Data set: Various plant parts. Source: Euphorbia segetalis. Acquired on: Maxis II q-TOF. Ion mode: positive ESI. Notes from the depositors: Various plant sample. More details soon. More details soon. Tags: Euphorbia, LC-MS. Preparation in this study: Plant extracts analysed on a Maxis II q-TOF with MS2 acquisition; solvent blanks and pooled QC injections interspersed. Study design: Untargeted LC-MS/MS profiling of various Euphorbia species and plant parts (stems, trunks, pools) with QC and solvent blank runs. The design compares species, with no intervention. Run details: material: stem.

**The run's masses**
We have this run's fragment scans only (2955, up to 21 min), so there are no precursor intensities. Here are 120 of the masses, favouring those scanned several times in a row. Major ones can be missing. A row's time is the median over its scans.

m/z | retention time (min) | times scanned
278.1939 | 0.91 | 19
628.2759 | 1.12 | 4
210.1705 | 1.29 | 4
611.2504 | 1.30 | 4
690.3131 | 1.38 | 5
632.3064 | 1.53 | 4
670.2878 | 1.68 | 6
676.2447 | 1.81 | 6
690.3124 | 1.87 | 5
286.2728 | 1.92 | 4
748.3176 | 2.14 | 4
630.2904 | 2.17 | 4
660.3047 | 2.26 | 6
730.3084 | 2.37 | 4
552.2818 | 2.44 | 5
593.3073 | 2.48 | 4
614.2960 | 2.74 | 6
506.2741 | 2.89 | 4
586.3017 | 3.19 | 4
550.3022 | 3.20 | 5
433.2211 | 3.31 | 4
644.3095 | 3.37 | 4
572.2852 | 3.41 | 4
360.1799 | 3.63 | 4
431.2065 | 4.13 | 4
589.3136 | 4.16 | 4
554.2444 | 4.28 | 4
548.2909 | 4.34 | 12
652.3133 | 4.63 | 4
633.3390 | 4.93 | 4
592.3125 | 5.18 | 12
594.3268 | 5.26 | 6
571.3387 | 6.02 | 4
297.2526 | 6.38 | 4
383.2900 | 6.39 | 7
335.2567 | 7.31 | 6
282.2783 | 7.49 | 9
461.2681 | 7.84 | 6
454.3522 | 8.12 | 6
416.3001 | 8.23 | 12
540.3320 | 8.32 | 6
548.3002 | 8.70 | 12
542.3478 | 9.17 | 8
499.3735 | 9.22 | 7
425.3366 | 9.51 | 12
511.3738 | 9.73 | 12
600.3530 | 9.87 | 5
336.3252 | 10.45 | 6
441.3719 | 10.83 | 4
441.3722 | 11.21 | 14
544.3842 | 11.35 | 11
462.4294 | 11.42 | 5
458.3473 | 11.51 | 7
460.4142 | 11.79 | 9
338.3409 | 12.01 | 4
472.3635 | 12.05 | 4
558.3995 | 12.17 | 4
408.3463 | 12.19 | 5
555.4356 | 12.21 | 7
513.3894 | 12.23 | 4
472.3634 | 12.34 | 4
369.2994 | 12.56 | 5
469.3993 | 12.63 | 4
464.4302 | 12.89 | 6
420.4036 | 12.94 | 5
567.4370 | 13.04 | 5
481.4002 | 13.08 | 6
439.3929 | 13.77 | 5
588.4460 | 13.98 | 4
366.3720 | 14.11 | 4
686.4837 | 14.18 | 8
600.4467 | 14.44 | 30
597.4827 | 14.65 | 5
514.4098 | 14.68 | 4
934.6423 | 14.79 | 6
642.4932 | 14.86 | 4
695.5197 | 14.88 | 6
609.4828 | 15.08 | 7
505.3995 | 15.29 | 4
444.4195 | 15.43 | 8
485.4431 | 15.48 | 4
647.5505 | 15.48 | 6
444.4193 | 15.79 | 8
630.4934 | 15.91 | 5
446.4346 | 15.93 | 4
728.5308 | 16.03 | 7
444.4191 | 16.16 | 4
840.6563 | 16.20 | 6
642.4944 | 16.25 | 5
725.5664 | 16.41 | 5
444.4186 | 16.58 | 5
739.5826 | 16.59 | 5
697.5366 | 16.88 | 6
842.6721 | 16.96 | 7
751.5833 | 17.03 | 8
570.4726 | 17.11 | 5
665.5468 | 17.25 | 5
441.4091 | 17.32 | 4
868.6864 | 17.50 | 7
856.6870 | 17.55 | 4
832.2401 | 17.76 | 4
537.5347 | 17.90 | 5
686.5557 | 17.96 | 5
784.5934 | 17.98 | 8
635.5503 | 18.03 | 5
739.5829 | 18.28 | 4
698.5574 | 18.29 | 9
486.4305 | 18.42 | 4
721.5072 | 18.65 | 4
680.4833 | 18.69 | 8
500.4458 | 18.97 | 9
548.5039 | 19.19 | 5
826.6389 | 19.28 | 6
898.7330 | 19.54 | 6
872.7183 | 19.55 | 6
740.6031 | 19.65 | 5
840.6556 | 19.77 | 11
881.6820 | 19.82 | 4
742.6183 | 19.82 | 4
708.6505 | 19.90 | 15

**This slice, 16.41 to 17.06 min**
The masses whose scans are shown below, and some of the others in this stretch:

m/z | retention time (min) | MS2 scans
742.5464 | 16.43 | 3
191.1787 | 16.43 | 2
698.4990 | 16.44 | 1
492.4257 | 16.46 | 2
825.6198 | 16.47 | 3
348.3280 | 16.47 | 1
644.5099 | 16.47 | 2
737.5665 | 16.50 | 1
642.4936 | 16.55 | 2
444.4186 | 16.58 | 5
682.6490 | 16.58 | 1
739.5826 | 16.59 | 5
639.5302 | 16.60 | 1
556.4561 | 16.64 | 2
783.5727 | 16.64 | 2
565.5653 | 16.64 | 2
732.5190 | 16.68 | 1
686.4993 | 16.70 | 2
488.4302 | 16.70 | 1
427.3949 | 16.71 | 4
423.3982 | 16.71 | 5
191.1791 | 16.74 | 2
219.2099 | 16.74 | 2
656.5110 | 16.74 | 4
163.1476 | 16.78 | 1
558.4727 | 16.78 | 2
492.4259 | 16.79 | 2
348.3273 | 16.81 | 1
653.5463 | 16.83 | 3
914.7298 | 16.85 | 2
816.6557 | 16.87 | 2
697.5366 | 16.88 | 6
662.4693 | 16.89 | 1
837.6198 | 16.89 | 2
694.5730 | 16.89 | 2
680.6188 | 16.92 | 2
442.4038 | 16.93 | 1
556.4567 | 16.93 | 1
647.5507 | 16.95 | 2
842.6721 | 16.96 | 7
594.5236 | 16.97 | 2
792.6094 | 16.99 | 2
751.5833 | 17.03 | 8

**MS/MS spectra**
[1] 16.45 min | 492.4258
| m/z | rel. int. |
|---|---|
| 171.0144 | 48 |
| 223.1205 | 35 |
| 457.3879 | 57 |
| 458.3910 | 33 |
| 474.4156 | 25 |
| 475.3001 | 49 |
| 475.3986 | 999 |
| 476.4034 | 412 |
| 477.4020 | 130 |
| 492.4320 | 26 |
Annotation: Losses from the precursor: NH3 to 475.3986. Candidate ion formulas, none certain: C27H58NO6+ 0.79. If C27H58NO6+: assigned product ions: 475.3986 C27H55O6+, 457.3879 C27H53O5+.

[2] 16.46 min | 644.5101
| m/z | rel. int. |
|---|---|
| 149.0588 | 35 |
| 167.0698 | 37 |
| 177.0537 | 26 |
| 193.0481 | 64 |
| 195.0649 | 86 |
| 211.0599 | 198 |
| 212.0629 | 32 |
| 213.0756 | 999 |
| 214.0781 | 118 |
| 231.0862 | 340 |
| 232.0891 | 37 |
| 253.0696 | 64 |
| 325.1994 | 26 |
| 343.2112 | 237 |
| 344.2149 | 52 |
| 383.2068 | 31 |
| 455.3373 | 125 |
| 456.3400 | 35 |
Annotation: Likely formula C36H66O8 ([M+NH4]+, ion C36H70NO8+). (p = 0.73).
Peaks:
  455.3373 C26H47O6+
  343.2112 C18H31O6+
  253.0696 C12H13O6+
  231.0862 C10H15O6+
  213.0756 C10H13O5+
  211.0599 C10H11O5+
  195.0649 C10H11O4+
  193.0481 C10H9O4+

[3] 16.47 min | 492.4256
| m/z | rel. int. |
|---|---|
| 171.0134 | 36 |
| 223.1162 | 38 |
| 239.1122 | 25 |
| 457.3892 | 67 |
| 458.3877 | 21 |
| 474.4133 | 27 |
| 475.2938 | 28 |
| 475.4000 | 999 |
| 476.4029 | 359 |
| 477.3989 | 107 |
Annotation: Losses from the precursor: NH3 to 475.4000. Candidate ion formulas, none certain: C27H58NO6+ 0.85. If C27H58NO6+: fragments: 475.4000 C27H55O6+, 457.3892 C27H53O5+.

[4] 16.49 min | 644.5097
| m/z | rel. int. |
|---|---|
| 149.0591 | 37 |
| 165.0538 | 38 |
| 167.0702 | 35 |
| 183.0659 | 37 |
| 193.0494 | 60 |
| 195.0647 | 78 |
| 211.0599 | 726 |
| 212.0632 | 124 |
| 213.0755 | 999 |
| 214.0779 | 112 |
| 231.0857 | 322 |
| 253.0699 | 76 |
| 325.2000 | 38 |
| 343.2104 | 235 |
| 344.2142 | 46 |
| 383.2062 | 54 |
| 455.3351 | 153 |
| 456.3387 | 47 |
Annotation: Tentative composition C36H70NO8+. (p = 0.63).
Peaks:
  455.3351 C26H47O6+
  343.2104 C18H31O6+
  253.0699 C12H13O6+
  231.0857 C10H15O6+
  213.0755 C10H13O5+
  211.0599 C10H11O5+
  195.0647 C10H11O4+
  193.0494 C10H9O4+

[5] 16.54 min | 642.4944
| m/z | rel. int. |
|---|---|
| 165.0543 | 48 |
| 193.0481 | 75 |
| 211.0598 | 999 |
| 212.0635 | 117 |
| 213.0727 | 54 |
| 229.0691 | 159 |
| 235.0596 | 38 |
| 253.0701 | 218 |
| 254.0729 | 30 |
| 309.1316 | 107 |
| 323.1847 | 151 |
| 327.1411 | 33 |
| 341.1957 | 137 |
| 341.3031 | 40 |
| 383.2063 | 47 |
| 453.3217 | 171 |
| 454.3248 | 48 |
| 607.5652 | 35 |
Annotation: Tentative composition C36H68NO8+. A better scan would help confirm this. (p = 0.65).
Peaks:
  453.3217 C26H45O6+
  341.1957 C18H29O6+
  323.1847 C18H27O5+
  309.1316 C16H21O6+
  253.0701 C12H13O6+
  229.0691 C10H13O6+
  211.0598 C10H11O5+
  193.0481 C10H9O4+
  165.0543 C9H9O3+

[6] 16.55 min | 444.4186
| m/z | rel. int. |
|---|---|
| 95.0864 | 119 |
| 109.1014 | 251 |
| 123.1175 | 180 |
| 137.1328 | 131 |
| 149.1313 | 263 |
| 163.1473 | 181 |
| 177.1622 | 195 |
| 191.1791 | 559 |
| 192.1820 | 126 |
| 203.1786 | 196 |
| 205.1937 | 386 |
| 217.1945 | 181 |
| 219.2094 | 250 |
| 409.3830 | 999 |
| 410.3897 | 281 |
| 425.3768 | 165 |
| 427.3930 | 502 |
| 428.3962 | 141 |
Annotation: Likely formula C30H50O ([M+NH4]+, ion C30H54NO+). A better scan would help confirm this. (p = 0.70).
Peaks:
  427.3930 C30H51O+ (NH3 lost)
  409.3830 C30H49+ (H2O + NH3 lost)
  219.2094 C16H27+
  217.1945 C16H25+
  205.1937 C15H25+
  203.1786 C15H23+
  191.1791 C14H23+
  177.1622 C13H21+
  163.1473 C12H19+
  149.1313 C11H17+
  137.1328 C10H17+
  123.1175 C9H15+
  109.1014 C8H13+
  95.0864 C7H11+

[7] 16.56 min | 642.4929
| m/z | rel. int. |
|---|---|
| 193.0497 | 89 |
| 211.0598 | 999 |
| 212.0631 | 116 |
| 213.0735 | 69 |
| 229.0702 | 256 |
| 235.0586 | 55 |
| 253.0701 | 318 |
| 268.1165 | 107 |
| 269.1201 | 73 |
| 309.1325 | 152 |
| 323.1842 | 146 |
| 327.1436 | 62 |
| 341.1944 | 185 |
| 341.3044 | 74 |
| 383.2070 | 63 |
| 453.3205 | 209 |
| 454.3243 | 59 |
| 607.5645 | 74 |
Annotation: Likely formula C36H64O8 ([M+NH4]+, ion C36H68NO8+). (p = 0.88).
Peaks:
  453.3205 C26H45O6+
  341.3044 C21H41O3+
  341.1944 C18H29O6+
  327.1436 C16H23O7+
  323.1842 C18H27O5+
  309.1325 C16H21O6+
  268.1165 C13H18NO5+
  253.0701 C12H13O6+
  235.0586 C12H11O5+
  229.0702 C10H13O6+
  213.0735 C10H13O5+
  211.0598 C10H11O5+
  193.0497 C10H9O4+

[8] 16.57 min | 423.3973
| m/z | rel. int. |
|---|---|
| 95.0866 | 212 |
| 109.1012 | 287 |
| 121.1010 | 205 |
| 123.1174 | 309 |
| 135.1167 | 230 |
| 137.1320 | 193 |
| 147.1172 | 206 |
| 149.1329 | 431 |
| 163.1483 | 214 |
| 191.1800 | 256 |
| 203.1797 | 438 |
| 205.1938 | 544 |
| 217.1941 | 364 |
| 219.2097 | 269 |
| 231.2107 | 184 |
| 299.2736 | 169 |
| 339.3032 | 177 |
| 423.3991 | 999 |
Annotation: Tentative composition C31H51+. (p = 0.80).
Peaks:
  423.3991 C31H51+ precursor
  339.3032 C25H39+ (C6H12 lost)
  299.2736 C22H35+
  231.2107 C17H27+
  219.2097 C16H27+
  217.1941 C16H25+
  205.1938 C15H25+
  203.1797 C15H23+
  191.1800 C14H23+
  163.1483 C12H19+
  149.1329 C11H17+
  147.1172 C11H15+
  137.1320 C10H17+
  135.1167 C10H15+
  123.1174 C9H15+
  121.1010 C9H13+
  109.1012 C8H13+
  95.0866 C7H11+

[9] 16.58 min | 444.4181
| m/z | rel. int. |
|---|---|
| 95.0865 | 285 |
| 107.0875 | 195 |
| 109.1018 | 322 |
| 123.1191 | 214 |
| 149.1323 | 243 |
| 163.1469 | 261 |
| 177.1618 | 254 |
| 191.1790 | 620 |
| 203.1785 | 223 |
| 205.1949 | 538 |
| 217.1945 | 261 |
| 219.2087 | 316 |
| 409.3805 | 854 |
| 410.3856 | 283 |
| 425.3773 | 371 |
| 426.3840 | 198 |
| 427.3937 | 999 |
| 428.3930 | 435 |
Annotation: The ion is C30H54NO+. A better scan would help confirm this. (p = 0.97).
Peaks:
  428.3930 C29H50NO+ (CH4 lost)
  427.3937 C30H51O+ (NH3 lost)
  409.3805 C30H49+ (H2O + NH3 lost)
  219.2087 C16H27+
  217.1945 C16H25+
  205.1949 C15H25+
  203.1785 C15H23+
  191.1790 C14H23+
  177.1618 C13H21+
  163.1469 C12H19+
  149.1323 C11H17+
  109.1018 C8H13+
  95.0865 C7H11+

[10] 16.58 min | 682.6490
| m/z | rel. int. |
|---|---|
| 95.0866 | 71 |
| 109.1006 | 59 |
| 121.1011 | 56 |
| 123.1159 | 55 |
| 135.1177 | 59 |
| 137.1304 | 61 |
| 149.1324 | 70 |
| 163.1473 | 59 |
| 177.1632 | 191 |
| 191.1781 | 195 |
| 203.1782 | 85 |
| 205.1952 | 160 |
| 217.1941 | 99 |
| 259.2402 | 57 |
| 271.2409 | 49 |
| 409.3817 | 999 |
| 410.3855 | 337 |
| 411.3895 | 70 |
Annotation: Likely formula C46H80O2 ([M+NH4]+, ion C46H84NO2+). (p = 0.94).
Peaks:
  409.3817 C30H49+
  271.2409 C20H31+
  259.2402 C19H31+
  217.1941 C16H25+
  205.1952 C15H25+
  203.1782 C15H23+
  191.1781 C14H23+
  177.1632 C13H21+
  163.1473 C12H19+
  149.1324 C11H17+
  137.1304 C10H17+
  135.1177 C10H15+
  123.1159 C9H15+
  121.1011 C9H13+
  109.1006 C8H13+
  95.0866 C7H11+

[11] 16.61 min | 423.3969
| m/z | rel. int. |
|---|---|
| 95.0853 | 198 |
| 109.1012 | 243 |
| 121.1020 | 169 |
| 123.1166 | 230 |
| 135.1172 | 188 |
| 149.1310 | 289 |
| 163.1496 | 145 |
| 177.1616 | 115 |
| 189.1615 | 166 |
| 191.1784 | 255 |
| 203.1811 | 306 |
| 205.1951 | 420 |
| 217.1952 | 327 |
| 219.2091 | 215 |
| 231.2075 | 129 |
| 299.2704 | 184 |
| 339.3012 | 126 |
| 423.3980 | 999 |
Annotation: Tentative composition C31H51+. A better scan would help confirm this. (p = 0.80).
Peaks:
  423.3980 C31H51+ precursor
  339.3012 C25H39+ (C6H12 lost)
  299.2704 C22H35+
  219.2091 C16H27+
  217.1952 C16H25+
  205.1951 C15H25+
  203.1811 C15H23+
  191.1784 C14H23+
  189.1615 C14H21+
  177.1616 C13H21+
  163.1496 C12H19+
  149.1310 C11H17+
  135.1172 C10H15+
  123.1166 C9H15+
  121.1020 C9H13+
  109.1012 C8H13+
  95.0853 C7H11+

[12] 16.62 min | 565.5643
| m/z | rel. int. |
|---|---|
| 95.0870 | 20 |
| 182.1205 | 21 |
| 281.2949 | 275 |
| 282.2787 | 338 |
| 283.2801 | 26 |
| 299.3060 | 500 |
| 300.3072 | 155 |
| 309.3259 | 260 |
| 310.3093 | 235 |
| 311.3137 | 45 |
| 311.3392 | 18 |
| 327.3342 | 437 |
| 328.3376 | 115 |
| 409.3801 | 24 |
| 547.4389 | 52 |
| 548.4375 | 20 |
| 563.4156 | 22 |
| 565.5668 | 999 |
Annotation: [M+H]+ of C36H72N2O2; probably N-[2-(hexadecanoylamino)ethyl]octadecanamide, CCCCCCCCCCCCCCCCCC(=O)NCCNC(=O)CCCCCCCCCCCCCCC or a near isomer. (p = 0.70).
Peaks:
  565.5668 C36H73N2O2+ precursor
  409.3801 C25H49N2O2+
  327.3342 C20H43N2O+
  310.3093 C20H40NO+
  309.3259 C20H41N2+
  299.3060 C18H39N2O+
  282.2787 C18H36NO+
  281.2949 C18H37N2+

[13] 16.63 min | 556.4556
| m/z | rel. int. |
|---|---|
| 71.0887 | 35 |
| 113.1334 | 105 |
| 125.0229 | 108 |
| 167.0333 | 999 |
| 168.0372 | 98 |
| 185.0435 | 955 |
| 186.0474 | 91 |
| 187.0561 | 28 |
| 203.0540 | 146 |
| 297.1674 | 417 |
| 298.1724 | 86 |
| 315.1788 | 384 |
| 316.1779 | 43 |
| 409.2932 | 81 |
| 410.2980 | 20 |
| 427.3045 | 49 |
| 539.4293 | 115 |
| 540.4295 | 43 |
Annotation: Likely formula C32H58O6 ([M+NH4]+, ion C32H62NO6+). (p = 0.99). Likely class: Fatty Acyls.
Peaks:
  540.4295 C31H58NO6+ (CH4 lost)
  539.4293 C32H59O6+ (NH3 lost)
  427.3045 C24H43O6+
  316.1779 C15H26NO6+
  315.1788 C16H27O6+
  297.1674 C16H25O5+
  203.0540 C8H11O6+
  185.0435 C8H9O5+
  167.0333 C8H7O4+
  125.0229 C6H5O3+
  113.1334 C8H17+

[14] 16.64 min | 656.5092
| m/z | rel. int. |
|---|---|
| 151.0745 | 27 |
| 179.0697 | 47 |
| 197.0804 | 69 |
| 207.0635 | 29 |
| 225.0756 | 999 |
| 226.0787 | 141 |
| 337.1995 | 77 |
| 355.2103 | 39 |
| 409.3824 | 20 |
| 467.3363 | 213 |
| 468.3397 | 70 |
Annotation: Likely formula C37H66O8 ([M+NH4]+, ion C37H70NO8+). A better scan would help confirm this. (p = 0.77).
Peaks:
  467.3363 C27H47O6+
  337.1995 C19H29O5+
  225.0756 C11H13O5+
  197.0804 C10H13O4+
  179.0697 C10H11O3+

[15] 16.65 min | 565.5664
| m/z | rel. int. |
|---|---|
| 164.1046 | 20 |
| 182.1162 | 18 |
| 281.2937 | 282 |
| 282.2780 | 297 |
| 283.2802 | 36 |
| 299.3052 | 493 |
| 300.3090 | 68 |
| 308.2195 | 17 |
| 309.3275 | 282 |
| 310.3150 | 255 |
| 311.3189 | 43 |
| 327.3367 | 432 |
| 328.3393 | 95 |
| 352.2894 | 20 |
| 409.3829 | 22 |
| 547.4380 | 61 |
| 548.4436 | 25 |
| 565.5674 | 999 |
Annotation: [M+H]+ of C36H72N2O2; probably N-[2-(hexadecanoylamino)ethyl]octadecanamide, CCCCCCCCCCCCCCCCCC(=O)NCCNC(=O)CCCCCCCCCCCCCCC or a near isomer. (p = 0.70).
Peaks:
  565.5674 C36H73N2O2+ precursor
  409.3829 C25H49N2O2+
  327.3367 C20H43N2O+
  309.3275 C20H41N2+
  299.3052 C18H39N2O+
  282.2780 C18H36NO+
  281.2937 C18H37N2+

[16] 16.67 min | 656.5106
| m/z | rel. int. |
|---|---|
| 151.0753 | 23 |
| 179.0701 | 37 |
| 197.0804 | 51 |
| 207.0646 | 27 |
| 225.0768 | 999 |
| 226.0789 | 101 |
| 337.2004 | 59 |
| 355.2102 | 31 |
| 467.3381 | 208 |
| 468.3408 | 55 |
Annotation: Likely formula C37H66O8 ([M+NH4]+, ion C37H70NO8+). A better scan would help confirm this. (p = 0.77).
Peaks:
  467.3381 C27H47O6+
  337.2004 C19H29O5+
  225.0768 C11H13O5+
  197.0804 C10H13O4+

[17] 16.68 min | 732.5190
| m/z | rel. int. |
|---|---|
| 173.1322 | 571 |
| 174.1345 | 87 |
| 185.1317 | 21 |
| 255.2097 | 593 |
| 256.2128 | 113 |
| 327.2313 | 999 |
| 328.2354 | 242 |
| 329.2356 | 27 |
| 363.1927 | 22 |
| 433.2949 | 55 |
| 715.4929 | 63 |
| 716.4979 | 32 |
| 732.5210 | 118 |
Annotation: Tentatively CC(C)c1ccc2c(c1)CCC1C(C)(C(=O)OCCOCCOCCOC(=O)C3(C)CCCC4(C)c5ccc(C(C)C)cc5CCC34)CCCC21C (C46H66O6, [M+NH4]+). A better scan would help confirm this. (p = 0.55).
Peaks:
  732.5210 C46H70NO6+ precursor
  715.4929 C46H67O6+ (NH3 lost)
  433.2949 C26H41O5+
  327.2313 C22H31O2+
  255.2097 C19H27+
  173.1322 C13H17+
Chance of each structure for C46H66O6 [M+NH4]+:
  55% CC(C)c1ccc2c(c1)CCC1C(C)(C(=O)OCCOCCOCCOC(=O)C3(C)CCCC4(C)c5ccc(C(C)C)cc5CCC34)CCCC21C
  45% none of these

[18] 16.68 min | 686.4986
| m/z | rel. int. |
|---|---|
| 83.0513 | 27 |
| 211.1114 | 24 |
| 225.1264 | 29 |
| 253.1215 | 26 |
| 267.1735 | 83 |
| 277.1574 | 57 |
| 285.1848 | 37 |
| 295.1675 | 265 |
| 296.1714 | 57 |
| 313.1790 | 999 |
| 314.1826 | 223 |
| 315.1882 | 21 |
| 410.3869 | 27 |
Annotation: Likely formula C41H64O7 ([M+NH4]+, ion C41H68NO7+). (p = 0.86).
Peaks:
  313.1790 C20H25O3+
  295.1675 C20H23O2+
  277.1574 C20H21O+
  267.1735 C19H23O+

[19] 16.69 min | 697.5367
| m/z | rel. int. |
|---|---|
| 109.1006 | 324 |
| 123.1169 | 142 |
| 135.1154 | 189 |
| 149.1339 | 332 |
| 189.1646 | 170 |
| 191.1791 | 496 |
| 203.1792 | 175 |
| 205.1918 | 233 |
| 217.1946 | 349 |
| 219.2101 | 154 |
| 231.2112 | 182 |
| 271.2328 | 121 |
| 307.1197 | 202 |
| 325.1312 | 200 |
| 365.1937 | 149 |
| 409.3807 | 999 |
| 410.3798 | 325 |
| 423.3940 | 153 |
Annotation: Tentative composition C44H73O6+. Another ion of the same compound would help confirm this. (p = 0.67).
Peaks:
  423.3940 C31H51+
  409.3807 C30H49+
  307.1197 C16H19O6+
  231.2112 C17H27+
  219.2101 C16H27+
  217.1946 C16H25+
  203.1792 C15H23+
  191.1791 C14H23+
  189.1646 C14H21+
  149.1339 C11H17+
  135.1154 C10H15+
  123.1169 C9H15+
  109.1006 C8H13+

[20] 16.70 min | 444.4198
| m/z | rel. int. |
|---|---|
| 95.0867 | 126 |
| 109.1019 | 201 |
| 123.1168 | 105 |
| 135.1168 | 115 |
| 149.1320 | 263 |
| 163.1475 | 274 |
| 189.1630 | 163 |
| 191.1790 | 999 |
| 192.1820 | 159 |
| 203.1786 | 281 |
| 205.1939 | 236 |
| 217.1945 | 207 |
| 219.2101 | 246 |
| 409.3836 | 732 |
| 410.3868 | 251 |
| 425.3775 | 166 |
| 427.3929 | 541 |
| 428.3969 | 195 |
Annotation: The ion is C30H54NO+. A better scan would help confirm this. (p = 0.98).
Peaks:
  427.3929 C30H51O+ (NH3 lost)
  409.3836 C30H49+ (H2O + NH3 lost)
  219.2101 C16H27+
  217.1945 C16H25+
  205.1939 C15H25+
  203.1786 C15H23+
  191.1790 C14H23+
  189.1630 C14H21+
  163.1475 C12H19+
  149.1320 C11H17+
  135.1168 C10H15+
  123.1168 C9H15+
  109.1019 C8H13+
  95.0867 C7H11+
Chance of each structure for C30H50O [M+NH4]+:
  20% beta-amyrin, CC1(C)CCC2(C)CCC3(C)C(=CCC4C5(C)CCC(O)C(C)(C)C5CCC43C)C2C1
  4% CC(C)C1=C2CCC3(C)C(CCC4C5(C)CCC(O)C(C)(C)C5CCC43C)C2(C)CC1
  76% none of these

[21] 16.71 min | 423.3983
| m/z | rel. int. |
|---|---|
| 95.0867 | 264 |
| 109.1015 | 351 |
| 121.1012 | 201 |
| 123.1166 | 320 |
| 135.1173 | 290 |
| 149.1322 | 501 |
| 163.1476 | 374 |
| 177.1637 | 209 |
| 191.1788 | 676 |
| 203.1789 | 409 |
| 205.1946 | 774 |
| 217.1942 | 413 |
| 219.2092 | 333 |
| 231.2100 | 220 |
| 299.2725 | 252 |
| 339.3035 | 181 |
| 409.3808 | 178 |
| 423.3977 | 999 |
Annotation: Tentative composition C31H51+. (p = 0.80).
Peaks:
  423.3977 C31H51+ precursor
  409.3808 C30H49+ (CH2 lost)
  339.3035 C25H39+ (C6H12 lost)
  299.2725 C22H35+
  231.2100 C17H27+
  219.2092 C16H27+
  217.1942 C16H25+
  205.1946 C15H25+
  203.1789 C15H23+
  191.1788 C14H23+
  177.1637 C13H21+
  163.1476 C12H19+
  149.1322 C11H17+
  135.1173 C10H15+
  123.1166 C9H15+
  121.1012 C9H13+
  109.1015 C8H13+
  95.0867 C7H11+

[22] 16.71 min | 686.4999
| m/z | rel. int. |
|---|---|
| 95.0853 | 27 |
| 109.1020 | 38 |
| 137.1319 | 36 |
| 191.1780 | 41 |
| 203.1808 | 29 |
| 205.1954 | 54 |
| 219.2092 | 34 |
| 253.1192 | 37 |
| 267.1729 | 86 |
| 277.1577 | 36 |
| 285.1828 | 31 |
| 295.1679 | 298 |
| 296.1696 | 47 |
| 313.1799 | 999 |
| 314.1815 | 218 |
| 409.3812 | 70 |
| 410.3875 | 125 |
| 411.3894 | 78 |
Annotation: Likely formula C41H64O7 ([M+NH4]+, ion C41H68NO7+). (p = 0.84).
Peaks:
  409.3812 C30H49+
  313.1799 C20H25O3+
  295.1679 C20H23O2+
  267.1729 C19H23O+
  205.1954 C15H25+
  191.1780 C14H23+

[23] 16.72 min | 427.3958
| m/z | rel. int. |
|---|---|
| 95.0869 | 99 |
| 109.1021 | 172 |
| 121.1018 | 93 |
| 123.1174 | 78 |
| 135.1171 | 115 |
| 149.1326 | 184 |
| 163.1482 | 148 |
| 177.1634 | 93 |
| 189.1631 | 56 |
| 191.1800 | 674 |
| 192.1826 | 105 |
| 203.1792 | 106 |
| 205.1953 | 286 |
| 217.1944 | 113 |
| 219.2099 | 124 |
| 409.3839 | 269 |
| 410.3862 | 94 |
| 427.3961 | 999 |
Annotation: The ion is C30H51O+. A better scan would help confirm this. (p = 0.98).
Peaks:
  427.3961 C30H51O+ precursor
  409.3839 C30H49+ (H2O lost)
  219.2099 C16H27+
  217.1944 C16H25+
  205.1953 C15H25+
  203.1792 C15H23+
  191.1800 C14H23+
  189.1631 C14H21+
  177.1634 C13H21+
  163.1482 C12H19+
  149.1326 C11H17+
  135.1171 C10H15+
  123.1174 C9H15+
  121.1018 C9H13+
  109.1021 C8H13+
  95.0869 C7H11+

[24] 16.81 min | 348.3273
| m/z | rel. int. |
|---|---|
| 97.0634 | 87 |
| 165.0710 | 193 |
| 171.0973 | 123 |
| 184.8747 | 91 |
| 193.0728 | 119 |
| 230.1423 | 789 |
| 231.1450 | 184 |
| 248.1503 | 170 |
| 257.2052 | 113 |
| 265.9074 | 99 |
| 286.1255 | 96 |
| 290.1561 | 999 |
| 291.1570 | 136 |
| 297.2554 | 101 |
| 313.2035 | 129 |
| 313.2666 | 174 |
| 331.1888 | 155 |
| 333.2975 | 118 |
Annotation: Unknown.

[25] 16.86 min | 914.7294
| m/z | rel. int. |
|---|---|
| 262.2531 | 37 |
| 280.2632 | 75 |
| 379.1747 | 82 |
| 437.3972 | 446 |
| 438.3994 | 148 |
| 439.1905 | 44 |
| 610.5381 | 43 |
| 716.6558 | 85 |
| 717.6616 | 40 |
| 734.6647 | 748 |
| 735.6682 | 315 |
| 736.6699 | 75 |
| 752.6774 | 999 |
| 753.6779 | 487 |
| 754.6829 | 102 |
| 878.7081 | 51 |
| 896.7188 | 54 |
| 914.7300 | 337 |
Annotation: Losses from the precursor: C6H10O5 to 752.6774, C6H12O6 to 734.6647.

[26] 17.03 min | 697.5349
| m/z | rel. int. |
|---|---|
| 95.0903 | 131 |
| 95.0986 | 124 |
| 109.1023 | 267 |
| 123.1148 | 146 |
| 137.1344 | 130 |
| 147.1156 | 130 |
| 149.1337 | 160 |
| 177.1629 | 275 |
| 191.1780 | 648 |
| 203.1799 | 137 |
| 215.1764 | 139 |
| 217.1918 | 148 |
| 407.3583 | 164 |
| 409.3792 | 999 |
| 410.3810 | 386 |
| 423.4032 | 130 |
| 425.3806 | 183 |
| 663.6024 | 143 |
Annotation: Tentative composition C39H73N2O8+. Another ion of the same compound would help confirm this. (p = 0.90).
Peaks:
  409.3792 C25H49N2O2+
  407.3583 C25H47N2O2+
  217.1918 C11H25N2O2+
  215.1764 C11H23N2O2+
  203.1799 C15H23+
  191.1780 C14H23+
  177.1629 C13H21+
  149.1337 C11H17+
  147.1156 C11H15+
  123.1148 C9H15+
  109.1023 C8H13+

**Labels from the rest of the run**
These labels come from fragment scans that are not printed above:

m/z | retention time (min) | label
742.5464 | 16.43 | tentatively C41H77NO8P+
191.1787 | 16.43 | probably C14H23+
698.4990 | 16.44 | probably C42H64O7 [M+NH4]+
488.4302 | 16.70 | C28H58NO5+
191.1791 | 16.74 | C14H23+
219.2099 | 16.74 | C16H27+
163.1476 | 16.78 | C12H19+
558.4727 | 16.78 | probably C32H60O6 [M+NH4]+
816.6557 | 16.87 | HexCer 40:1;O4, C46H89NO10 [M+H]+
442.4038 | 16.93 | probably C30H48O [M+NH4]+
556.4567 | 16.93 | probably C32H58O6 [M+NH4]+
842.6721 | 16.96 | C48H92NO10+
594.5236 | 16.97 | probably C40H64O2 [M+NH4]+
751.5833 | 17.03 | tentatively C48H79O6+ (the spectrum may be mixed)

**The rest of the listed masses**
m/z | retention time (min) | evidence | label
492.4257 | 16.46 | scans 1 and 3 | unknown
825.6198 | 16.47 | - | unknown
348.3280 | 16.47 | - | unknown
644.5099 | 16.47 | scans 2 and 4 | probably C36H66O8 [M+NH4]+
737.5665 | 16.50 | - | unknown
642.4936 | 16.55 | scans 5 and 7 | probably C36H64O8 [M+NH4]+
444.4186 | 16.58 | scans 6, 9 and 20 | probably C30H50O [M+NH4]+
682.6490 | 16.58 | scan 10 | probably C46H80O2 [M+NH4]+
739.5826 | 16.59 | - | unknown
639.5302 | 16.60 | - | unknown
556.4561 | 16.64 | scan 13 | probably C32H58O6 [M+NH4]+
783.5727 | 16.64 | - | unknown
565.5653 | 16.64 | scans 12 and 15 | likely N-[2-(hexadecanoylamino)ethyl]octadecanamide or an isomer, C36H72N2O2 [M+H]+, usually a lab contaminant
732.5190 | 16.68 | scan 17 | tentatively CC(C)c1ccc2c(c1)CCC1C(C)(C(=O)OCCOCCOCCOC(=O)C3(C)CCCC4(C)c5ccc(C(C)C)cc5CCC34)CCCC21C, C46H66O6 [M+NH4]+, usually a lab contaminant
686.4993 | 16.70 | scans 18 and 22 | probably C41H64O7 [M+NH4]+
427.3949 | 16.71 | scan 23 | probably C30H51O+
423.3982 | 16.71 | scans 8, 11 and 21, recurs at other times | tentatively C31H51+ (perhaps background, or a peak's tail)
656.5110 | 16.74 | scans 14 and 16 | probably C37H66O8 [M+NH4]+
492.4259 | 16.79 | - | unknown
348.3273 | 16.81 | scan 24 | unknown
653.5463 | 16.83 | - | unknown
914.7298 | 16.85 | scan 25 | unknown
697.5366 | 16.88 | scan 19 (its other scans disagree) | tentatively C44H73O6+
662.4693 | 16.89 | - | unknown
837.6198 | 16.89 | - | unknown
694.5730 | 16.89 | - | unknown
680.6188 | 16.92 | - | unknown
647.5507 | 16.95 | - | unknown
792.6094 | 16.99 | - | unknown